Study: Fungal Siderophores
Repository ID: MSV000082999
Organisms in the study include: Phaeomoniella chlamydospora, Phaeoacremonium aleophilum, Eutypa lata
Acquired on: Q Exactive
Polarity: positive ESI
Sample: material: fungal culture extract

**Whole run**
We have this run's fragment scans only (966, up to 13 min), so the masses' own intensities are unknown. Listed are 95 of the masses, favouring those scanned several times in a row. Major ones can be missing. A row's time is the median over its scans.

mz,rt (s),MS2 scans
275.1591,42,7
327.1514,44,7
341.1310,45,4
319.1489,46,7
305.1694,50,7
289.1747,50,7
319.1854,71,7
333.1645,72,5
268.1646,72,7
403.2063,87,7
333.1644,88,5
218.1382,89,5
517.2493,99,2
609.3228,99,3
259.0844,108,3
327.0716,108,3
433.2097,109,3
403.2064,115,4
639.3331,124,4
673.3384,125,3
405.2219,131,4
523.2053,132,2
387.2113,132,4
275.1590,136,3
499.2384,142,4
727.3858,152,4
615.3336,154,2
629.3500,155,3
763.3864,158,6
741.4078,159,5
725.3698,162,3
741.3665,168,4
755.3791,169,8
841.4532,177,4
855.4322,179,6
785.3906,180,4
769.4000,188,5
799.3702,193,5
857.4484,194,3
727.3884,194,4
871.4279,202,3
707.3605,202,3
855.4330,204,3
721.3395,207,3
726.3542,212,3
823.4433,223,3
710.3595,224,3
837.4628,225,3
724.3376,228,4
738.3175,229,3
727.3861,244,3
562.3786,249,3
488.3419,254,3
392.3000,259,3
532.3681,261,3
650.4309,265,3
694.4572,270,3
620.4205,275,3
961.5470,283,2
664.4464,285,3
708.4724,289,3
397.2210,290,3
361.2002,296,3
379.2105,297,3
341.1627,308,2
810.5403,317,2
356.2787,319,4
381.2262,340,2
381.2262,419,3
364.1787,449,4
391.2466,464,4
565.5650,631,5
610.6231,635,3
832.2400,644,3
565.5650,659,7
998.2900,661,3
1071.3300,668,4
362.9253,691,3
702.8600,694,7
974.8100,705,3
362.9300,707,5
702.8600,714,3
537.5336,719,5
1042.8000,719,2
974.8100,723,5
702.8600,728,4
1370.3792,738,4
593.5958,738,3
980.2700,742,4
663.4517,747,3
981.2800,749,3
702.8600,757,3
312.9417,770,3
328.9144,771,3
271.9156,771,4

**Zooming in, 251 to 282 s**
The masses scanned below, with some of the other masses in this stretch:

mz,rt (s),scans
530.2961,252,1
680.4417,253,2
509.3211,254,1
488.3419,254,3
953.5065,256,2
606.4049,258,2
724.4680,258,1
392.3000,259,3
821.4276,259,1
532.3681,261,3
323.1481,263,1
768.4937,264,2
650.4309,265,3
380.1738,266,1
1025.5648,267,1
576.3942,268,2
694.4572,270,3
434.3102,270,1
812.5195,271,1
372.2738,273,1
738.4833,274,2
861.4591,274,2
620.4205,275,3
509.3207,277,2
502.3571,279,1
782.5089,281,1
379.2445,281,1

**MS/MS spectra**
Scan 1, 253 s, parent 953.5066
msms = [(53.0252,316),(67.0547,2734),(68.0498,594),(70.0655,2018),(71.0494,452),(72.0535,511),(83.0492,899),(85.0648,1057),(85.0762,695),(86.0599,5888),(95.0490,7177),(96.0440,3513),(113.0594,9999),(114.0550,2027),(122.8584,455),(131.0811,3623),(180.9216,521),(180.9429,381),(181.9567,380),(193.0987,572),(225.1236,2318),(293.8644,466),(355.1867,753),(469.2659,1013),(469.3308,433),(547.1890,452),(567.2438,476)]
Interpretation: Small ions: 131.0811 C5H11N2O2+, 114.0550 C5H8NO2+, 113.0594 C6H9O2+, 96.0440 C5H6NO+, 95.0490 C6H7O+, 86.0599 C4H8NO+, 85.0762 C4H9N2+, 85.0648 C5H9O+, 83.0492 C5H7O+, 70.0655 C4H8N+, 68.0498 C4H6N+, 67.0547 C5H7+. Possible markers: 70.0655 (proline immonium).

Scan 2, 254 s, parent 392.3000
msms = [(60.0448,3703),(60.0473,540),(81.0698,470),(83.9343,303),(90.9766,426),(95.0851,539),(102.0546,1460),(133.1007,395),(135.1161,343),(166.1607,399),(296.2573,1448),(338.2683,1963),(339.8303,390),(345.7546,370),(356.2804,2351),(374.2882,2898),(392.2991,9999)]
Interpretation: C20H42NO6+; most likely C20H41NO6 as [M+H]+. No structure assigned. Confidence 0.86.
Assigned peaks:
- 392.2991 precursor
- 374.2882 C20H40NO5+ (H2O lost)
- 338.2683 C20H36NO3+ (3 H2O lost)
- 296.2573 C18H34NO2+
- 135.1161 C10H15+
- 133.1007 C10H13+
- 102.0546 C4H8NO2+
- 95.0851 C7H11+
- 81.0698 C6H9+
- 60.0448 C2H6NO+

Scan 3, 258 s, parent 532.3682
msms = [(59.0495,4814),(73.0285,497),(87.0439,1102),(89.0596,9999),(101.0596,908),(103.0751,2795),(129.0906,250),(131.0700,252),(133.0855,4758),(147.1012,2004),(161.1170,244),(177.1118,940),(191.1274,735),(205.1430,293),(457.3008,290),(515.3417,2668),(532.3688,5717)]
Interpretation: C24H54NO11+; most likely C24H50O11 as [M+NH4]+. No structure assigned. Confidence 0.89. Likely class: Organooxygen compounds.
Possible structures for C24H50O11 [M+NH4]+ (probability):
- 0.17 COCCOCCOCCOCCOCCOCCOCCOCCOCCOCCOC(C)C
- 0.83 none of these
Assigned peaks:
- 532.3688 precursor
- 515.3417 C24H51O11+ (NH3 lost)
- 191.1274 C9H19O4+
- 177.1118 C8H17O4+
- 147.1012 C7H15O3+
- 133.0855 C6H13O3+
- 103.0751 C5H11O2+
- 101.0596 C5H9O2+
- 89.0596 C4H9O2+
- 87.0439 C4H7O2+
- 73.0285 C3H5O2+
- 59.0495 C3H7O+

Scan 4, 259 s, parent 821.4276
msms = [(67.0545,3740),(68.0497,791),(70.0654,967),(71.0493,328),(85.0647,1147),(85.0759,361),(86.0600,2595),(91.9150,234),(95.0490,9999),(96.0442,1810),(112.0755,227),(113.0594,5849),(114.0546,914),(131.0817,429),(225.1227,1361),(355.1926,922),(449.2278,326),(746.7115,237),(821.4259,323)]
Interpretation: Small ions: 114.0546 C5H8NO2+, 113.0594 C6H9O2+, 96.0442 C5H6NO+, 95.0490 C6H7O+, 86.0600 C4H8NO+, 85.0647 C5H9O+, 70.0654 C4H8N+, 68.0497 C4H6N+, 67.0545 C5H7+.

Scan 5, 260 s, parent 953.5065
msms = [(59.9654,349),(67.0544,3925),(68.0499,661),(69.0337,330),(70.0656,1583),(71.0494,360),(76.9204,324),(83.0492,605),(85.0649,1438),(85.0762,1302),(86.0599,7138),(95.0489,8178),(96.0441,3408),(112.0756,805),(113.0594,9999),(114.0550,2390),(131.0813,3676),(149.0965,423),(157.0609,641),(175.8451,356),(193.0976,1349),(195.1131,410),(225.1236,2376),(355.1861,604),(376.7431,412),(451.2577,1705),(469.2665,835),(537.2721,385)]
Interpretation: Small ions: 157.0609 C6H9N2O3+, 131.0813 C5H11N2O2+, 114.0550 C5H8NO2+, 113.0594 C6H9O2+, 112.0756 C6H10NO+, 96.0441 C5H6NO+, 95.0489 C6H7O+, 86.0599 C4H8NO+, 85.0762 C4H9N2+, 85.0649 C5H9O+, 83.0492 C5H7O+, 68.0499 C4H6N+, 67.0544 C5H7+.

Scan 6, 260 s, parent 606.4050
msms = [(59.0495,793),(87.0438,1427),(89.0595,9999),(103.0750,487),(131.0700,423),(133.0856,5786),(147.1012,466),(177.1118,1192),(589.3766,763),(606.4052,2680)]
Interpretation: C27H60NO13+; most likely C27H56O13 as [M+NH4]+. No structure assigned. Confidence 0.99.
Assigned peaks:
- 606.4052 precursor
- 589.3766 C27H57O13+ (NH3 lost)
- 177.1118 C8H17O4+
- 147.1012 C7H15O3+
- 133.0856 C6H13O3+
- 131.0700 C6H11O3+
- 103.0750 C5H11O2+
- 89.0595 C4H9O2+
- 87.0438 C4H7O2+
- 59.0495 C3H7O+

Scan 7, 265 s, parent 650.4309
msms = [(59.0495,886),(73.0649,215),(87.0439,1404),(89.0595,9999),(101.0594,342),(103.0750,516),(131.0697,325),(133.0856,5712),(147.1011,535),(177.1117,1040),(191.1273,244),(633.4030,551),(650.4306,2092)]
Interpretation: C29H64NO14+; most likely C29H60O14 as [M+NH4]+. No structure assigned. Confidence 0.92.
Assigned peaks:
- 650.4306 precursor
- 633.4030 C29H61O14+ (NH3 lost)
- 177.1117 C8H17O4+
- 147.1011 C7H15O3+
- 133.0856 C6H13O3+
- 103.0750 C5H11O2+
- 89.0595 C4H9O2+
- 87.0439 C4H7O2+
- 59.0495 C3H7O+

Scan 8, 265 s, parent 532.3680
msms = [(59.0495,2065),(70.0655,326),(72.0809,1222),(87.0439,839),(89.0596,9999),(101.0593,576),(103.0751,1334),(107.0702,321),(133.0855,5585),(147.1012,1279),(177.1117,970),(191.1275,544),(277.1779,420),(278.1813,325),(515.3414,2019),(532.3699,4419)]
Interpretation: C24H54NO11+; most likely C24H50O11 as [M+NH4]+. No structure assigned. Confidence 0.88. Likely class: Organooxygen compounds.
Possible structures for C24H50O11 [M+NH4]+ (probability):
- 0.17 COCCOCCOCCOCCOCCOCCOCCOCCOCCOCCOC(C)C
- 0.83 none of these
Assigned peaks:
- 532.3699 precursor
- 515.3414 C24H51O11+ (NH3 lost)
- 191.1275 C9H19O4+
- 177.1117 C8H17O4+
- 147.1012 C7H15O3+
- 133.0855 C6H13O3+
- 103.0751 C5H11O2+
- 101.0593 C5H9O2+
- 89.0596 C4H9O2+
- 87.0439 C4H7O2+
- 59.0495 C3H7O+

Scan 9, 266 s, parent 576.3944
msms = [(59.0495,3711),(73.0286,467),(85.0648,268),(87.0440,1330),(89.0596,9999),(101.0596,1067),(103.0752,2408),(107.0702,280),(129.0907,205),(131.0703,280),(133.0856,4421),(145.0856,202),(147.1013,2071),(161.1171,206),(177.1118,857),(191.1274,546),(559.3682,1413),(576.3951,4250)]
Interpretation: C26H58NO12+; most likely C26H54O12 as [M+NH4]+. No structure assigned. Confidence 0.98. Likely class: Organooxygen compounds.
Possible structures for C26H54O12 [M+NH4]+ (probability):
- 0.21 COCCOCCOCCOCCOCCOCCOCCOCCOCCOCCOCCOC(C)C
- 0.09 CCCOCCOCCOCCOCCOCCOCCOCCOCCOCCOCCOCCOC
- 0.04 CCCOCCOCCOCCOCC(COCCOCCOCCOC)OCCOCCOCCOC
- 0.66 none of these
Assigned peaks:
- 576.3951 precursor
- 559.3682 C26H55O12+ (NH3 lost)
- 191.1274 C9H19O4+
- 177.1118 C8H17O4+
- 147.1013 C7H15O3+
- 133.0856 C6H13O3+
- 103.0752 C5H11O2+
- 101.0596 C5H9O2+
- 89.0596 C4H9O2+
- 87.0440 C4H7O2+
- 73.0286 C3H5O2+
- 59.0495 C3H7O+

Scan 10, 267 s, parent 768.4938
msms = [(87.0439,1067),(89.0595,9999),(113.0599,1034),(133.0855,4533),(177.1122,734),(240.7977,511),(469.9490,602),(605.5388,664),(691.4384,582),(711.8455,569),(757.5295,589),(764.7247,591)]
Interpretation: C34H74NO17+; most likely C34H70O17 as [M+NH4]+. No structure assigned. Confidence 0.80. Likely class: Organooxygen compounds.
Possible structures for C34H70O17 [M+NH4]+ (probability):
- 0.14 CCOCCOCCOCCOCCOCCOCCOCCOCCOCCOCCOCCOCCOCCOCCOCCOCCO (in silico)
- 0.86 none of these
Assigned peaks:
- 177.1122 C8H17O4+
- 133.0855 C6H13O3+
- 113.0599 C6H9O2+
- 89.0595 C4H9O2+
- 87.0439 C4H7O2+

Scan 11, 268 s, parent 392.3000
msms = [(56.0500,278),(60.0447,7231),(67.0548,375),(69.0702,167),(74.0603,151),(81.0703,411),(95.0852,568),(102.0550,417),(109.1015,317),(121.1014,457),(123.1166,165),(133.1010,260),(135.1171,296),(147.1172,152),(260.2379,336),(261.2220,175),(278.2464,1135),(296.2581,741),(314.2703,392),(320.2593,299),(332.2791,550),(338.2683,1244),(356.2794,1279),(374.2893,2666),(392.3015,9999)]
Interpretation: Level 3: related to Cer 20:0;O3, with +O2 (+31.9898 Da). Likely C20H41NO6, observed as [M+H]+. The link is tentative.
Assigned peaks:
- 392.3015 precursor
- 374.2893 C20H40NO5+ (H2O lost)
- 356.2794 C20H38NO4+ (2 H2O lost)
- 338.2683 C20H36NO3+ (3 H2O lost)
- 332.2791 C18H38NO4+ (C2H4O2 lost)
- 296.2581 C18H34NO2+
- 135.1171 C10H15+
- 121.1014 C9H13+
- 109.1015 C8H13+
- 102.0550 C4H8NO2+
- 95.0852 C7H11+
- 81.0703 C6H9+
- 74.0603 C3H8NO+
- 69.0702 C5H9+
- 67.0548 C5H7+
- 60.0447 C2H6NO+
- 56.0500 C3H6N+

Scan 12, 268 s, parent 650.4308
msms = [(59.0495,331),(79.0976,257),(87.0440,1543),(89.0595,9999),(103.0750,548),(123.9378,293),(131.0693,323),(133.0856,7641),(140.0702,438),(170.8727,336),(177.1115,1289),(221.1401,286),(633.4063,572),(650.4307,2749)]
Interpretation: C29H64NO14+; most likely C29H60O14 as [M+NH4]+. No structure assigned. Confidence 0.91. Likely class: Organooxygen compounds.
Assigned peaks:
- 650.4307 precursor
- 633.4063 C29H61O14+ (NH3 lost)
- 177.1115 C8H17O4+
- 133.0856 C6H13O3+
- 103.0750 C5H11O2+
- 89.0595 C4H9O2+
- 87.0440 C4H7O2+

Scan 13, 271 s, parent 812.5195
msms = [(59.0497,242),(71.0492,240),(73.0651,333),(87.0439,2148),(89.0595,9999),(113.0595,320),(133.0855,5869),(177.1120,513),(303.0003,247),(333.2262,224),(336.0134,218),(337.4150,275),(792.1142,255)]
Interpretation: C36H78NO18+; most likely C36H74O18 as [M+NH4]+. No structure assigned. Confidence 0.88. Likely class: Organooxygen compounds.
Assigned peaks:
- 177.1120 C8H17O4+
- 133.0855 C6H13O3+
- 89.0595 C4H9O2+
- 87.0439 C4H7O2+

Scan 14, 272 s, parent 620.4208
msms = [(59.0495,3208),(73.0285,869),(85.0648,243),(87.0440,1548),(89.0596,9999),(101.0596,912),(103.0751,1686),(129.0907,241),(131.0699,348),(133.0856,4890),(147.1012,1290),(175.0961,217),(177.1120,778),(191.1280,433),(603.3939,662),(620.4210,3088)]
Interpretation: C28H62NO13+; most likely C28H58O13 as [M+NH4]+. No structure assigned. Confidence 0.96. Likely class: Organooxygen compounds.
Assigned peaks:
- 620.4210 precursor
- 603.3939 C28H59O13+ (NH3 lost)
- 191.1280 C9H19O4+
- 177.1120 C8H17O4+
- 147.1012 C7H15O3+
- 133.0856 C6H13O3+
- 103.0751 C5H11O2+
- 101.0596 C5H9O2+
- 89.0596 C4H9O2+
- 87.0440 C4H7O2+
- 73.0285 C3H5O2+
- 59.0495 C3H7O+

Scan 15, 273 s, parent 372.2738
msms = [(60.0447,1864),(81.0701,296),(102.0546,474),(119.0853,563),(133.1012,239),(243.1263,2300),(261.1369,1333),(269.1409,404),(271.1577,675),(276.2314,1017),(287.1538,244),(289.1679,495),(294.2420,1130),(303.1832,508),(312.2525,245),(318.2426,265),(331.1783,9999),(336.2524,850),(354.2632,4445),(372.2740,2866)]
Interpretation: Ion formula probably C20H38NO5+. Much of the strong signal is not assigned to this ion.

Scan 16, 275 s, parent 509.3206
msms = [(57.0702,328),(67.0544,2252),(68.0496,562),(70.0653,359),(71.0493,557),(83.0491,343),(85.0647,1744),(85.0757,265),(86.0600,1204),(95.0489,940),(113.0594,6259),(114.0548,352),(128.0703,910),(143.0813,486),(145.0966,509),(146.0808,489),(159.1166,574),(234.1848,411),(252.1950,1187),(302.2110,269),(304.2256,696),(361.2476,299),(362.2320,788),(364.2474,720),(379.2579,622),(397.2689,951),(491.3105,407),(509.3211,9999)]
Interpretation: C27H45N2O7+; most likely C27H44N2O7 as [M+H]+. No structure assigned. Confidence 0.82.
Assigned peaks:
- 509.3211 precursor
- 491.3105 C27H43N2O6+ (H2O lost)
- 397.2689 C21H37N2O5+ (C6H8O2 lost)
- 379.2579 C21H35N2O4+ (C6H10O3 lost)
- 364.2474 C21H34NO4+ (C6H11NO3 lost)
- 362.2320 C21H32NO4+ (C6H13NO3 lost)
- 361.2476 C21H33N2O3+ (C6H12O4 lost)
- 304.2256 C19H30NO2+
- 302.2110 C19H28NO2+
- 252.1950 C15H26NO2+
- 234.1848 C15H24NO+
- 159.1166 C12H15+
- 146.0808 C6H12NO3+
- 145.0966 C6H13N2O2+
- 143.0813 C6H11N2O2+
- 128.0703 C6H10NO2+
- 114.0548 C5H8NO2+
- 113.0594 C6H9O2+
- 95.0489 C6H7O+
- 86.0600 C4H8NO+
- 85.0757 C4H9N2+
- 85.0647 C5H9O+
- 83.0491 C5H7O+
- 71.0493 C4H7O+
- 70.0653 C4H8N+
- 68.0496 C4H6N+
- 67.0544 C5H7+
- 57.0702 C4H9+

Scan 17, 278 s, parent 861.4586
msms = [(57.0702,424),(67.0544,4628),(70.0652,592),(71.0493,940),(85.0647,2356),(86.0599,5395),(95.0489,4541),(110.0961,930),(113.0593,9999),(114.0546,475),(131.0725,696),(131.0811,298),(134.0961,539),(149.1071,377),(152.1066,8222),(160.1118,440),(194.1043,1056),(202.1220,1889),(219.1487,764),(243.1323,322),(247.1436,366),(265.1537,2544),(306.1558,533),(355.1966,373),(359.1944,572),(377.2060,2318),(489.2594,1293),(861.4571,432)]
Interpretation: Small ions: 152.1066 C9H14NO+, 134.0961 C9H12N+, 113.0593 C6H9O2+, 110.0961 C7H12N+, 95.0489 C6H7O+, 86.0599 C4H8NO+, 85.0647 C5H9O+, 71.0493 C4H7O+, 70.0652 C4H8N+, 67.0544 C5H7+.

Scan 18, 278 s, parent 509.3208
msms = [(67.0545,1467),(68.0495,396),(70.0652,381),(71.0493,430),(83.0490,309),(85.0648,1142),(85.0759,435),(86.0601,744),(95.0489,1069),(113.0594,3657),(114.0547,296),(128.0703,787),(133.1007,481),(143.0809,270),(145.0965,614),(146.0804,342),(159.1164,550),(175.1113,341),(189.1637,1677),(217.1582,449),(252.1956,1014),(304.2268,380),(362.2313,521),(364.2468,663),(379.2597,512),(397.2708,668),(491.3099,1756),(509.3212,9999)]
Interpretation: C27H45N2O7+; most likely C27H44N2O7 as [M+H]+. No structure assigned. Confidence 0.81.
Assigned peaks:
- 509.3212 precursor
- 491.3099 C27H43N2O6+ (H2O lost)
- 379.2597 C21H35N2O4+ (C6H10O3 lost)
- 364.2468 C21H34NO4+ (C6H11NO3 lost)
- 362.2313 C21H32NO4+ (C6H13NO3 lost)
- 304.2268 C19H30NO2+
- 252.1956 C15H26NO2+
- 217.1582 C15H21O+
- 189.1637 C14H21+
- 175.1113 C12H15O+
- 159.1164 C12H15+
- 146.0804 C6H12NO3+
- 145.0965 C6H13N2O2+
- 143.0809 C6H11N2O2+
- 133.1007 C10H13+
- 128.0703 C6H10NO2+
- 114.0547 C5H8NO2+
- 113.0594 C6H9O2+
- 95.0489 C6H7O+
- 86.0601 C4H8NO+
- 85.0759 C4H9N2+
- 85.0648 C5H9O+
- 83.0490 C5H7O+
- 71.0493 C4H7O+
- 70.0652 C4H8N+
- 68.0495 C4H6N+
- 67.0545 C5H7+

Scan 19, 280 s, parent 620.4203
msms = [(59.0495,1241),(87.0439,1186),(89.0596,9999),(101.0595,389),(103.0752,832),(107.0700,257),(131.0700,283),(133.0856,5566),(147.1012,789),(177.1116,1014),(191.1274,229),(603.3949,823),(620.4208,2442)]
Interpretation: C28H62NO13+; most likely C28H58O13 as [M+NH4]+. No structure assigned. Confidence 0.97. Likely class: Organooxygen compounds.
Assigned peaks:
- 620.4208 precursor
- 603.3949 C28H59O13+ (NH3 lost)
- 177.1116 C8H17O4+
- 147.1012 C7H15O3+
- 133.0856 C6H13O3+
- 103.0752 C5H11O2+
- 89.0596 C4H9O2+
- 87.0439 C4H7O2+
- 59.0495 C3H7O+

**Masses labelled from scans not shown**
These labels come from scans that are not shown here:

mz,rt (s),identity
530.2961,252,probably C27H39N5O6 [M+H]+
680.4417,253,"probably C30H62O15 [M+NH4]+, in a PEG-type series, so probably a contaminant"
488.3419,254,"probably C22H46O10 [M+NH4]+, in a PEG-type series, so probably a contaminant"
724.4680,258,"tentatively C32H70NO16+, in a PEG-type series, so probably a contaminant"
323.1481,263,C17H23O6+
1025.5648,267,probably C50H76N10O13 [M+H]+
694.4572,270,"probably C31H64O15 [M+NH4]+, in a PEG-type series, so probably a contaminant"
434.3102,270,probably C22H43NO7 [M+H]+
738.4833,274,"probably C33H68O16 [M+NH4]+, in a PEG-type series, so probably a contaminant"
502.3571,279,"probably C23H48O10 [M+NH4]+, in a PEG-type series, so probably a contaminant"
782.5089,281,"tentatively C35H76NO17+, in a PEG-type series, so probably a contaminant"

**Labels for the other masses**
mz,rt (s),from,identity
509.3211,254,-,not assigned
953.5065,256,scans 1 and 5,not assigned
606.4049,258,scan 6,"probably C27H56O13 [M+NH4]+, in a PEG-type series, so probably a contaminant"
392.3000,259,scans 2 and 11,probably C20H41NO6 [M+H]+
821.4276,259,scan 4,not assigned
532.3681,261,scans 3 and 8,"probably C24H50O11 [M+NH4]+, in a PEG-type series, so probably a contaminant"
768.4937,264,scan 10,"probably C34H70O17 [M+NH4]+, in a PEG-type series, so probably a contaminant"
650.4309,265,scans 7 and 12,"probably C29H60O14 [M+NH4]+, in a PEG-type series, so probably a contaminant"
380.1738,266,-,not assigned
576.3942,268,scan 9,"probably C26H54O12 [M+NH4]+, in a PEG-type series, so probably a contaminant"
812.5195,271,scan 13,"probably C36H74O18 [M+NH4]+, in a PEG-type series, so probably a contaminant"
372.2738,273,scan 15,tentatively C20H38NO5+ (the spectrum may be mixed)
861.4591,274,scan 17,not assigned
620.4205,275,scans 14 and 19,"probably C28H58O13 [M+NH4]+, in a PEG-type series, so probably a contaminant"
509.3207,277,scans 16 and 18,probably C27H44N2O7 [M+H]+
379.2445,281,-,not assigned